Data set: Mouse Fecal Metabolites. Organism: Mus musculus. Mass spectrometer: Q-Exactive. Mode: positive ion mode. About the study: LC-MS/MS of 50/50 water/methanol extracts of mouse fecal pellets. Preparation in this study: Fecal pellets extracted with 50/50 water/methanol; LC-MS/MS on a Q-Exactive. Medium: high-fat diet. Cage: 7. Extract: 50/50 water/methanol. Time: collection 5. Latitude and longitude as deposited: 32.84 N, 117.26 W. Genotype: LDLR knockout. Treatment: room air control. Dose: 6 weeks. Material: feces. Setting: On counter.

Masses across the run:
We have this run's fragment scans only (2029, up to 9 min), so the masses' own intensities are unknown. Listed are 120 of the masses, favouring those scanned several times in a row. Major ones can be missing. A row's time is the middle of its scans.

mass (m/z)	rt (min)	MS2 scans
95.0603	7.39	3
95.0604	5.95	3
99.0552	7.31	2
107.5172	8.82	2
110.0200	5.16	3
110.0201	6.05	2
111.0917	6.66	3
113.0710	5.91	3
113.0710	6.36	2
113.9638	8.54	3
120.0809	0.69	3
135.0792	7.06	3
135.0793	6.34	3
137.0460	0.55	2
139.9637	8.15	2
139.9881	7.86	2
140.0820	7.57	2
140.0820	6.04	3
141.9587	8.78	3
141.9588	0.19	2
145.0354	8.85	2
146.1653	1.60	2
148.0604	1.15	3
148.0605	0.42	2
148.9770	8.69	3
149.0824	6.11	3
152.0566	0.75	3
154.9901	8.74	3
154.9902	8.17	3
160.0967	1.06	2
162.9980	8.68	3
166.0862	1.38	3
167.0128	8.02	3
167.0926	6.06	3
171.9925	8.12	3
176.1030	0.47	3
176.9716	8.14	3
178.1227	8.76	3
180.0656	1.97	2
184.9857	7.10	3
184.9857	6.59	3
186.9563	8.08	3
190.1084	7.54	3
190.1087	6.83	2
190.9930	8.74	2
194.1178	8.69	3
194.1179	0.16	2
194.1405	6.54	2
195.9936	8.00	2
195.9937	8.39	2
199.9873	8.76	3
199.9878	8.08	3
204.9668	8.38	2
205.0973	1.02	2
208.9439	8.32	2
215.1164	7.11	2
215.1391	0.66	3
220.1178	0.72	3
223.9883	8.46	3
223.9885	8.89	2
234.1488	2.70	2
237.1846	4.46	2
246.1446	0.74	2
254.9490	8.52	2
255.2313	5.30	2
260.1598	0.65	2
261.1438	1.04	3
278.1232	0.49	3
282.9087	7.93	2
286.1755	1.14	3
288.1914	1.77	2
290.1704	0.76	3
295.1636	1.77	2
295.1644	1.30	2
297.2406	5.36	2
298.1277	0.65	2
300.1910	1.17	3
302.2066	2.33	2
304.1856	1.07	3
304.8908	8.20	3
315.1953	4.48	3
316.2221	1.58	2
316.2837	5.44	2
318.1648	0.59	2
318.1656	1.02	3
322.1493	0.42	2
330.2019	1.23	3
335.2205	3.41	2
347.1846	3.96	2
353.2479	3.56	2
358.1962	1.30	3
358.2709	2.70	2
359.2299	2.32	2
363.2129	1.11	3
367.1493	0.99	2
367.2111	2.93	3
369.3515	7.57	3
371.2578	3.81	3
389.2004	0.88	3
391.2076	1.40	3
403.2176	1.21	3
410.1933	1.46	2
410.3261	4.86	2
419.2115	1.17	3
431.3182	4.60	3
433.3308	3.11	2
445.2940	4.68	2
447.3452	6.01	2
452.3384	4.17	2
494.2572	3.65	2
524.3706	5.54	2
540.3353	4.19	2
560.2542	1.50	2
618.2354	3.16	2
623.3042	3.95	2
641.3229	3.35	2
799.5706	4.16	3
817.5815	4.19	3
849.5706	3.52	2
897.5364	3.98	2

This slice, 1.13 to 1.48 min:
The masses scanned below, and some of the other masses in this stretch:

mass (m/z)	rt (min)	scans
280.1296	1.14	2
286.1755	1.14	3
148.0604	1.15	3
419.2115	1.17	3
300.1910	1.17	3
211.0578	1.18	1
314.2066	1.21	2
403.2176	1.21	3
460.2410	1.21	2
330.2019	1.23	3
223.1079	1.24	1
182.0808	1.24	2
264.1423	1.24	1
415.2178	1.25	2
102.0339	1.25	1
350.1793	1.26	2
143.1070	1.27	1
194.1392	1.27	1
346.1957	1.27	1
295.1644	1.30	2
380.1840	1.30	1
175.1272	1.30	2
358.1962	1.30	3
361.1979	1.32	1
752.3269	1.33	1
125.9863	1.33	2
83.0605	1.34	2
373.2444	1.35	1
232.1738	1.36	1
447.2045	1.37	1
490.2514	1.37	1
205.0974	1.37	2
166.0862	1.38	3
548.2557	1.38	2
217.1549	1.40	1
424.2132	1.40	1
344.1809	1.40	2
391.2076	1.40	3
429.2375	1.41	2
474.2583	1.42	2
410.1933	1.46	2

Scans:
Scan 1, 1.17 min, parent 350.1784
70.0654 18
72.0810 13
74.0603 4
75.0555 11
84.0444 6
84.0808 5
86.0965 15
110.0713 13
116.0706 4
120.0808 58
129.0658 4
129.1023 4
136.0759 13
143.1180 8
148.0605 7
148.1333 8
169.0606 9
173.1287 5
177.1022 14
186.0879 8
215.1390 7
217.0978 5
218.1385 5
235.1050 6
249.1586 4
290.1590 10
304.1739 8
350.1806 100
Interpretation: Ion formula probably C15H28NO8+. This scan alone may not settle the call. Estimated probability 0.73.
Fragment ions:
- 70.0654 C4H8N+
- 72.0810 C4H10N+
- 74.0603 C3H8NO+
- 84.0444 C4H6NO+
- 84.0808 C5H10N+
- 86.0965 C5H12N+
- 116.0706 C5H10NO2+
- 120.0808 C8H10N+
- 136.0759 C8H10NO+
- 148.0605 C5H10NO4+
- 148.1333 C7H18NO2+
- 218.1385 C10H20NO4+ (loss of C5H8O4)
- 290.1590 C13H24NO6+ (loss of C2H4O2)
- 304.1739 C14H26NO6+ (loss of CH2O2)
- 350.1806 C15H28NO8+ precursor

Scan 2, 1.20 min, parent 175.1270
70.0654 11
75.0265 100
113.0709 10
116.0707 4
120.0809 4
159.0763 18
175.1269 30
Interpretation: Ion formula probably C8H19N2S+. Estimated probability 0.72.
Fragment ions:
- 70.0654 C4H8N+ (loss of C4H11NS)
- 75.0265 C3H7S+ (loss of C5H12N2)
- 175.1269 C8H19N2S+ precursor

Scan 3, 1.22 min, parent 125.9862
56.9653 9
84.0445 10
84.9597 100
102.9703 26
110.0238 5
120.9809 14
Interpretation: Likely calcium adduct ion: CaC3H4NO2+. Estimated probability 0.65.

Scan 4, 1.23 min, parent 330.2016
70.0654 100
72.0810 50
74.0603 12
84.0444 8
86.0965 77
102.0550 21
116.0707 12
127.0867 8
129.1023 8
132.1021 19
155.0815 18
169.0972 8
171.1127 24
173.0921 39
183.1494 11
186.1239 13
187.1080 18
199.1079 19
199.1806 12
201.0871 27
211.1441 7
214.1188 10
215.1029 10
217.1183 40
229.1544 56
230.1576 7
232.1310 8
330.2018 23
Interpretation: Ion C15H28N3O5+, likely [M+H]+ of C15H27N3O5; structure open. Estimated probability 0.86.
Fragment ions:
- 70.0654 C4H8N+
- 72.0810 C4H10N+
- 74.0603 C3H8NO+
- 84.0444 C4H6NO+
- 86.0965 C5H12N+
- 102.0550 C4H8NO2+
- 116.0707 C5H10NO2+
- 127.0867 C6H11N2O+
- 129.1023 C6H13N2O+
- 132.1021 C6H14NO2+ (loss of C9H14N2O3)
- 155.0815 C7H11N2O2+ (loss of C8H17NO3)
- 169.0972 C8H13N2O2+ (loss of C7H15NO3)
- 171.1127 C8H15N2O2+ (loss of C7H13NO3)
- 173.0921 C7H13N2O3+ (loss of C8H15NO2)
- 183.1494 C10H19N2O+ (loss of C5H9NO4)
- 186.1239 C8H16N3O2+ (loss of C7H12O3)
- 187.1080 C8H15N2O3+ (loss of C7H13NO2)
- 199.1079 C9H15N2O3+ (loss of C6H13NO2)
- 199.1806 C11H23N2O+ (loss of C4H5NO4)
- 201.0871 C8H13N2O4+ (loss of C7H15NO)
- 211.1441 C11H19N2O2+ (loss of C4H9NO3)
- 214.1188 C9H16N3O3+ (loss of C6H12O2)
- 215.1029 C9H15N2O4+ (loss of C6H13NO)
- 217.1183 C9H17N2O4+ (loss of C6H11NO)
- 229.1544 C11H21N2O3+ (loss of C4H7NO2)
- 330.2018 C15H28N3O5+ precursor

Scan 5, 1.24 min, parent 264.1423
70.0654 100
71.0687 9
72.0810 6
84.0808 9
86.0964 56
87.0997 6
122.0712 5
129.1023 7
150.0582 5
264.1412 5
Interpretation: Ion formula probably C11H22NO6+. This scan alone may not settle the call. Estimated probability 0.77.
Fragment ions:
- 70.0654 C4H8N+ (loss of C7H14O6)
- 72.0810 C4H10N+ (loss of C7H12O6)
- 84.0808 C5H10N+ (loss of C6H12O6)
- 86.0964 C5H12N+ (loss of C6H10O6)
- 264.1412 C11H22NO6+ precursor

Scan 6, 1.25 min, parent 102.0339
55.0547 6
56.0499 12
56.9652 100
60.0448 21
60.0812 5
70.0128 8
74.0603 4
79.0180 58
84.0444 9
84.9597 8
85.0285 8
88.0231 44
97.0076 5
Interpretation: No annotation.

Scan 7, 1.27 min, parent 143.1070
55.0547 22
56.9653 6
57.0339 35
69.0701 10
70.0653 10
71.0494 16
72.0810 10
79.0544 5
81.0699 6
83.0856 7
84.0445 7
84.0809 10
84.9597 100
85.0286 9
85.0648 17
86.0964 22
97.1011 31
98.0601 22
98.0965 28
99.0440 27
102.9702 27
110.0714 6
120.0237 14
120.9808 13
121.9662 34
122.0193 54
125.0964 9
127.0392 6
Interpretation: Losses from the precursor: CH2O2 to 97.1011. By mass alone: 98.0965 C6H12N+, 97.1011 C7H13+, 86.0964 C5H12N+, 85.0286 C4H5O2+, 84.0809 C5H10N+, 84.0445 C4H6NO+, 83.0856 C6H11+, 81.0699 C6H9+, 72.0810 C4H10N+, 70.0653 C4H8N+, 69.0701 C5H9+, 57.0339 C3H5O+, 55.0547 C4H7+. Commonly read as 86.0964 (leucine or isoleucine immonium), though other structures fit.

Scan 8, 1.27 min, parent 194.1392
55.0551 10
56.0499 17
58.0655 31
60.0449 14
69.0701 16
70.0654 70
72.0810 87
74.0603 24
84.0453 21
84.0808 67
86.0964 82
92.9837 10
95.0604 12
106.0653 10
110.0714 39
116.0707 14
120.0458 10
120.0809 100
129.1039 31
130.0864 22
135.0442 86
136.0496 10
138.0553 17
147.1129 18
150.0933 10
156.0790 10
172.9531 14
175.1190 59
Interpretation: By mass alone: 95.0604 C5H7N2+, 86.0964 C5H12N+, 74.0603 C3H8NO+, 72.0810 C4H10N+, 60.0449 C2H6NO+, 58.0655 C3H8N+. Commonly read as 86.0964 (leucine or isoleucine immonium), though other structures fit.

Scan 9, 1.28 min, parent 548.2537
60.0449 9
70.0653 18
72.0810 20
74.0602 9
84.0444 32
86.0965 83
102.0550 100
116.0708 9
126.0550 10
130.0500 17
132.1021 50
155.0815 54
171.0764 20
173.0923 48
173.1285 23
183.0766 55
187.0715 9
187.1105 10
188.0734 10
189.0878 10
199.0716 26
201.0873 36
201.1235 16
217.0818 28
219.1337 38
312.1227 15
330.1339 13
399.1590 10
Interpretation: Ion C22H38N5O11+, likely [M+H]+ of C22H37N5O11; structure open. Estimated probability 0.89.
Fragment ions:
- 60.0449 C2H6NO+
- 70.0653 C4H8N+
- 72.0810 C4H10N+
- 74.0602 C3H8NO+
- 84.0444 C4H6NO+
- 86.0965 C5H12N+
- 102.0550 C4H8NO2+
- 116.0708 C5H10NO2+
- 126.0550 C6H8NO2+
- 130.0500 C5H8NO3+
- 132.1021 C6H14NO2+
- 155.0815 C7H11N2O2+
- 171.0764 C7H11N2O3+
- 173.0923 C7H13N2O3+
- 173.1285 C8H17N2O2+
- 183.0766 C8H11N2O3+
- 187.0715 C7H11N2O4+
- 189.0878 C7H13N2O4+
- 199.0716 C8H11N2O4+
- 201.0873 C8H13N2O4+
- 201.1235 C9H17N2O3+
- 217.0818 C8H13N2O5+
- 219.1337 C9H19N2O4+
- 312.1227 C15H20O7+•
- 399.1590 C14H27N2O11+ (loss of C8H11N3)

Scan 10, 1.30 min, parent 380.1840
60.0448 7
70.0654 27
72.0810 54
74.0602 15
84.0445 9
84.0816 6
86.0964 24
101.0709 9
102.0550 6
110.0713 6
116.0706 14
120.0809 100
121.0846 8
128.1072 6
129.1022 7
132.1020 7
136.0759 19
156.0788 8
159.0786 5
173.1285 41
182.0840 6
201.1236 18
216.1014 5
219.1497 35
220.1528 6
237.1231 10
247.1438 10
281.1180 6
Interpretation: [M+H]+ of C18H25N3O6; probably Val-Phe-Asp, CC(C)C(N)C(=O)NC(Cc1ccccc1)C(=O)NC(CC(=O)O)C(=O)O or a near isomer. Estimated probability 0.70. Class: Polypeptides.
Fragment ions:
- 60.0448 C2H6NO+
- 70.0654 C4H8N+
- 72.0810 C4H10N+
- 74.0602 C3H8NO+
- 84.0445 C4H6NO+
- 84.0816 C5H10N+
- 86.0964 C5H12N+
- 101.0709 C4H9N2O+
- 102.0550 C4H8NO2+
- 110.0713 C5H8N3+
- 116.0706 C5H10NO2+
- 120.0809 C8H10N+
- 128.1072 C7H14NO+
- 129.1022 C6H13N2O+
- 132.1020 C6H14NO2+
- 136.0759 C8H10NO+
- 173.1285 C8H17N2O2+
- 201.1236 C9H17N2O3+ (loss of C9H9NO3)
- 216.1014 C13H14NO2+ (loss of C5H12N2O4)
- 219.1497 C13H19N2O+ (loss of C5H7NO5)
- 237.1231 C12H17N2O3+ (loss of C6H9NO3)
- 247.1438 C14H19N2O2+ (loss of C4H7NO4)

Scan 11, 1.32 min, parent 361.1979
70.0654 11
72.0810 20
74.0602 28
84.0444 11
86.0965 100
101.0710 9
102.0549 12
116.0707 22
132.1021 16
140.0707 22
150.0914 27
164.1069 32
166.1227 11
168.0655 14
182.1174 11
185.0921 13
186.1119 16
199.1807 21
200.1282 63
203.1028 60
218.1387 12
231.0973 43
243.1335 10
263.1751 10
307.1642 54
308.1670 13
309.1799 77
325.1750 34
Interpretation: Ion C16H29N2O7+, likely [M+H]+ of C16H28N2O7; structure open. Estimated probability 0.81.
Fragment ions:
- 70.0654 C4H8N+
- 72.0810 C4H10N+
- 74.0602 C3H8NO+
- 84.0444 C4H6NO+
- 86.0965 C5H12N+
- 101.0710 C4H9N2O+
- 102.0549 C4H8NO2+
- 116.0707 C5H10NO2+
- 132.1021 C6H14NO2+
- 140.0707 C7H10NO2+
- 150.0914 C9H12NO+
- 164.1069 C10H14NO+ (loss of C6H15NO6)
- 166.1227 C10H16NO+ (loss of C6H13NO6)
- 168.0655 C8H10NO3+ (loss of C8H19NO4)
- 182.1174 C10H16NO2+ (loss of C6H13NO5)
- 185.0921 C8H13N2O3+ (loss of C8H16O4)
- 186.1119 C9H16NO3+ (loss of C7H13NO4)
- 199.1807 C11H23N2O+ (loss of C5H6O6)
- 200.1282 C10H18NO3+ (loss of C6H11NO4)
- 203.1028 C8H15N2O4+ (loss of C8H14O3)
- 218.1387 C10H20NO4+ (loss of C6H9NO3)
- 231.0973 C9H15N2O5+ (loss of C7H14O2)
- 243.1335 C11H19N2O4+ (loss of C5H10O3)
- 263.1751 C15H23N2O2+
- 307.1642 C16H23N2O4+ (loss of 3 H2O)
- 325.1750 C16H25N2O5+ (loss of 2 H2O)

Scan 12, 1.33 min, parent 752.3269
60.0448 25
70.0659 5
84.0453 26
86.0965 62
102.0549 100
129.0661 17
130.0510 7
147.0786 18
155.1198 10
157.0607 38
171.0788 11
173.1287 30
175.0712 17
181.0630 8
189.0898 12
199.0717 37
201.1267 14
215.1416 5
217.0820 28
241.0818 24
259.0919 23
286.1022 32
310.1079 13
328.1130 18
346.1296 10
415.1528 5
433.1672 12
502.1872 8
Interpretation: Ion formula probably C29H50N7O16+. Estimated probability 0.62.
Fragment ions:
- 60.0448 C2H6NO+
- 70.0659 C4H8N+
- 84.0453 C4H6NO+
- 86.0965 C5H12N+
- 102.0549 C4H8NO2+
- 129.0661 C5H9N2O2+
- 130.0510 C5H8NO3+
- 147.0786 C8H9N3+•
- 157.0607 C6H9N2O3+
- 171.0788 C10H9N3+•
- 173.1287 C8H17N2O2+
- 175.0712 C6H11N2O4+
- 201.1267 C14H17O+
- 286.1022 C11H16N3O6+
- 415.1528 C14H27N2O12+

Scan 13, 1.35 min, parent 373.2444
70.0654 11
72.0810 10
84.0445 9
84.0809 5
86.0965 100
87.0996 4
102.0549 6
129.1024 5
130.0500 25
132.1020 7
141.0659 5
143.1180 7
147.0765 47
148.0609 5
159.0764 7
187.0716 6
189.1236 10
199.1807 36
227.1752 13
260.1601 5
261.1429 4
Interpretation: Tentatively Ile-Ile-Gln, CCC(C)C(N)C(=O)NC(C(=O)NC(CCC(N)=O)C(=O)O)C(C)CC or a related isomer (C17H32N4O5, [M+H]+). Estimated probability 0.52.
Possible structures for C17H32N4O5 [M+H]+ (probability):
- Ile-Ile-Gln, CCC(C)C(N)C(=O)NC(C(=O)NC(CCC(N)=O)C(=O)O)C(C)CC 0.12
- Ile-Leu-Gln, CCC(C)C(N)C(=O)NC(CC(C)C)C(=O)NC(CCC(N)=O)C(=O)O 0.04
- Leu-Leu-Gln, CC(C)CC(N)C(=O)NC(CC(C)C)C(=O)NC(CCC(N)=O)C(=O)O 0.03
- something else 0.81
Fragment ions:
- 70.0654 C4H8N+
- 72.0810 C4H10N+
- 84.0445 C4H6NO+
- 84.0809 C5H10N+
- 86.0965 C5H12N+
- 102.0549 C4H8NO2+
- 129.1024 C6H13N2O+
- 130.0500 C5H8NO3+
- 132.1020 C6H14NO2+
- 141.0659 C6H9N2O2+
- 143.1180 C7H15N2O+
- 147.0765 C5H11N2O3+
- 148.0609 C5H10NO4+
- 159.0764 C6H11N2O3+
- 187.0716 C7H11N2O4+ (loss of C10H22N2O)
- 189.1236 C8H17N2O3+ (loss of C9H16N2O2)
- 199.1807 C11H23N2O+ (loss of C6H10N2O4)
- 227.1752 C12H23N2O2+ (loss of C5H10N2O3)
- 260.1601 C11H22N3O4+ (loss of C6H11NO)
- 261.1429 C11H21N2O5+ (loss of C6H12N2)

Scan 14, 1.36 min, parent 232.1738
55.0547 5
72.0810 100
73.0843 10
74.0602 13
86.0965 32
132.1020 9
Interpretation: Ion C11H23N2O3+, likely [M+H]+ of C11H22N2O3; structure open. The selected precursor is its M+1 isotope peak. Estimated probability 0.93.

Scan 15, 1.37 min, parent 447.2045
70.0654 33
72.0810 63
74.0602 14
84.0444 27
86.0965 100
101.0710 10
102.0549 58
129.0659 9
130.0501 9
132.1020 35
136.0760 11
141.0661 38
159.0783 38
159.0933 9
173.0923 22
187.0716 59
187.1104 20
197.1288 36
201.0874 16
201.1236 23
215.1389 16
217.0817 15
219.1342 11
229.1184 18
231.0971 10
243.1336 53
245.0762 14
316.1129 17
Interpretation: Ion C18H31N4O9+, likely [M+H]+ of C18H30N4O9; structure open. This scan alone may not settle the call. Estimated probability 0.76.
Fragment ions:
- 70.0654 C4H8N+
- 72.0810 C4H10N+
- 74.0602 C3H8NO+
- 84.0444 C4H6NO+
- 86.0965 C5H12N+
- 101.0710 C4H9N2O+
- 102.0549 C4H8NO2+
- 129.0659 C5H9N2O2+
- 130.0501 C5H8NO3+
- 132.1020 C6H14NO2+
- 136.0760 C8H10NO+
- 141.0661 C6H9N2O2+
- 159.0783 C9H9N3+•
- 173.0923 C7H13N2O3+
- 187.0716 C7H11N2O4+
- 197.1288 C10H17N2O2+
- 201.0874 C8H13N2O4+
- 201.1236 C9H17N2O3+
- 215.1389 C10H19N2O3+
- 217.0817 C8H13N2O5+
- 219.1342 C9H19N2O4+
- 229.1184 C10H17N2O4+
- 231.0971 C9H15N2O5+
- 243.1336 C11H19N2O4+
- 245.0762 C9H13N2O6+
- 316.1129 C12H18N3O7+ (loss of C6H13NO2)

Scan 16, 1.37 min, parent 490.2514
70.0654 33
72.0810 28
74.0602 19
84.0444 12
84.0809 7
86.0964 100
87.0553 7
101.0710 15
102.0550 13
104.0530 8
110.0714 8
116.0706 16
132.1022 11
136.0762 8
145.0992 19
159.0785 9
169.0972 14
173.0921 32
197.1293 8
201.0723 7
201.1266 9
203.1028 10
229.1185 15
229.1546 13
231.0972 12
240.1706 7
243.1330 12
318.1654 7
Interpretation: By mass alone: 116.0706 C5H10NO2+, 102.0550 C4H8NO2+, 101.0710 C4H9N2O+, 87.0553 C3H7N2O+, 86.0964 C5H12N+, 84.0809 C5H10N+, 84.0444 C4H6NO+, 74.0602 C3H8NO+, 72.0810 C4H10N+, 70.0654 C4H8N+. Commonly read as 86.0964 (leucine or isoleucine immonium), 70.0654 (proline immonium), though other structures fit.

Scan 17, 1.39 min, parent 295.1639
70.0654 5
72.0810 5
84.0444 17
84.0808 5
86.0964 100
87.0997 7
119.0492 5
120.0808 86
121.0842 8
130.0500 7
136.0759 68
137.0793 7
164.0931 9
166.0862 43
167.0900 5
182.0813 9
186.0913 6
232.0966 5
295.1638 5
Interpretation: [M+H]+ of C15H22N2O4; probably H-Tyr-Leu-OH, CC(C)CC(NC(=O)C(N)Cc1ccc(O)cc1)C(=O)O or a near isomer. Estimated probability 0.77.
Fragment ions:
- 70.0654 C4H8N+
- 72.0810 C4H10N+
- 84.0444 C4H6NO+
- 84.0808 C5H10N+
- 86.0964 C5H12N+
- 119.0492 C8H7O+ (loss of C7H16N2O3)
- 120.0808 C8H10N+ (loss of C7H13NO4)
- 130.0500 C5H8NO3+ (loss of C10H15NO)
- 136.0759 C8H10NO+ (loss of C7H13NO3)
- 166.0862 C9H12NO2+ (loss of C6H11NO2)
- 182.0813 C9H12NO3+ (loss of C6H11NO)
- 186.0913 C12H12NO+
- 232.0966 C13H14NO3+
- 295.1638 C15H23N2O4+ precursor

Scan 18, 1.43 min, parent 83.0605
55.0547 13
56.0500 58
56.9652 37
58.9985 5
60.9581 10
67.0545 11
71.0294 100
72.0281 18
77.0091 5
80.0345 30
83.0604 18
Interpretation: Losses from the precursor: HCN to 56.0500. By mass alone: 56.0500 C3H6N+, 55.0547 C4H7+.

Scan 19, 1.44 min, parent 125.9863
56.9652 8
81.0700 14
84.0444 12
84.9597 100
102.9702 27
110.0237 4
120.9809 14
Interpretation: Likely calcium adduct ion: CaC3H4NO2+. Estimated probability 0.65.

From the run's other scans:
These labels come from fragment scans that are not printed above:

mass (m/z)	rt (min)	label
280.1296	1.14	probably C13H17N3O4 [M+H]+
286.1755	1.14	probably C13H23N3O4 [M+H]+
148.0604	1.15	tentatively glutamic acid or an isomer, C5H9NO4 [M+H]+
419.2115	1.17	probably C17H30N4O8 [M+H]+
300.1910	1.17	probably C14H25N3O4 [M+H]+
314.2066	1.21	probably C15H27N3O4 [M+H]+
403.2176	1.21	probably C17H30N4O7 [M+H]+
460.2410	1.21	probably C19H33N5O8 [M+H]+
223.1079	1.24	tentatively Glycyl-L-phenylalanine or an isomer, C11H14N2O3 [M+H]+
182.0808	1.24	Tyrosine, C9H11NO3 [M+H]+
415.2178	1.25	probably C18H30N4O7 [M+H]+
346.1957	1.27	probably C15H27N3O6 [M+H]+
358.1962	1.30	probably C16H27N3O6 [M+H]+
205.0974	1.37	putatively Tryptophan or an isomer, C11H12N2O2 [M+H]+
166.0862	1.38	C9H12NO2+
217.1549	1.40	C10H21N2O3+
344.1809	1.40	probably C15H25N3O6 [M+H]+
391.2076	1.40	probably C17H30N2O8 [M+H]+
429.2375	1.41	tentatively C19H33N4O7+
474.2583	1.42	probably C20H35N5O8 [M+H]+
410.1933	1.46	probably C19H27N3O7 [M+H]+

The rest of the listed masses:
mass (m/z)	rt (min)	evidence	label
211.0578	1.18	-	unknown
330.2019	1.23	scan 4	probably C15H27N3O5 [M+H]+
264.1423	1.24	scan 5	tentatively C11H22NO6+
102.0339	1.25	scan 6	unknown
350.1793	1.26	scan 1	tentatively C15H28NO8+
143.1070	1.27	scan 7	unknown
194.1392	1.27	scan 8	unknown
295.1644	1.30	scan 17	likely H-Tyr-Leu-OH or an isomer, C15H22N2O4 [M+H]+
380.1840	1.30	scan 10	likely Val-Phe-Asp or an isomer, C18H25N3O6 [M+H]+
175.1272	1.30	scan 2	tentatively C8H19N2S+
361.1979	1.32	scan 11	probably C16H28N2O7 [M+H]+
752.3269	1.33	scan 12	tentatively C29H50N7O16+
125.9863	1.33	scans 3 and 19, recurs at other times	probably a calcium adduct ion (perhaps background, or a peak's tail)
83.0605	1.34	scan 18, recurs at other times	unknown (perhaps background, or a peak's tail)
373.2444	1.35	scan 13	tentatively Ile-Ile-Gln or an isomer, C17H32N4O5 [M+H]+
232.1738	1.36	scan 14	perhaps an isotope peak of C11H23N2O3+
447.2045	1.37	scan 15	probably C18H30N4O9 [M+H]+
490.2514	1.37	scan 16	unknown
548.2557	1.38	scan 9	probably C22H37N5O11 [M+H]+
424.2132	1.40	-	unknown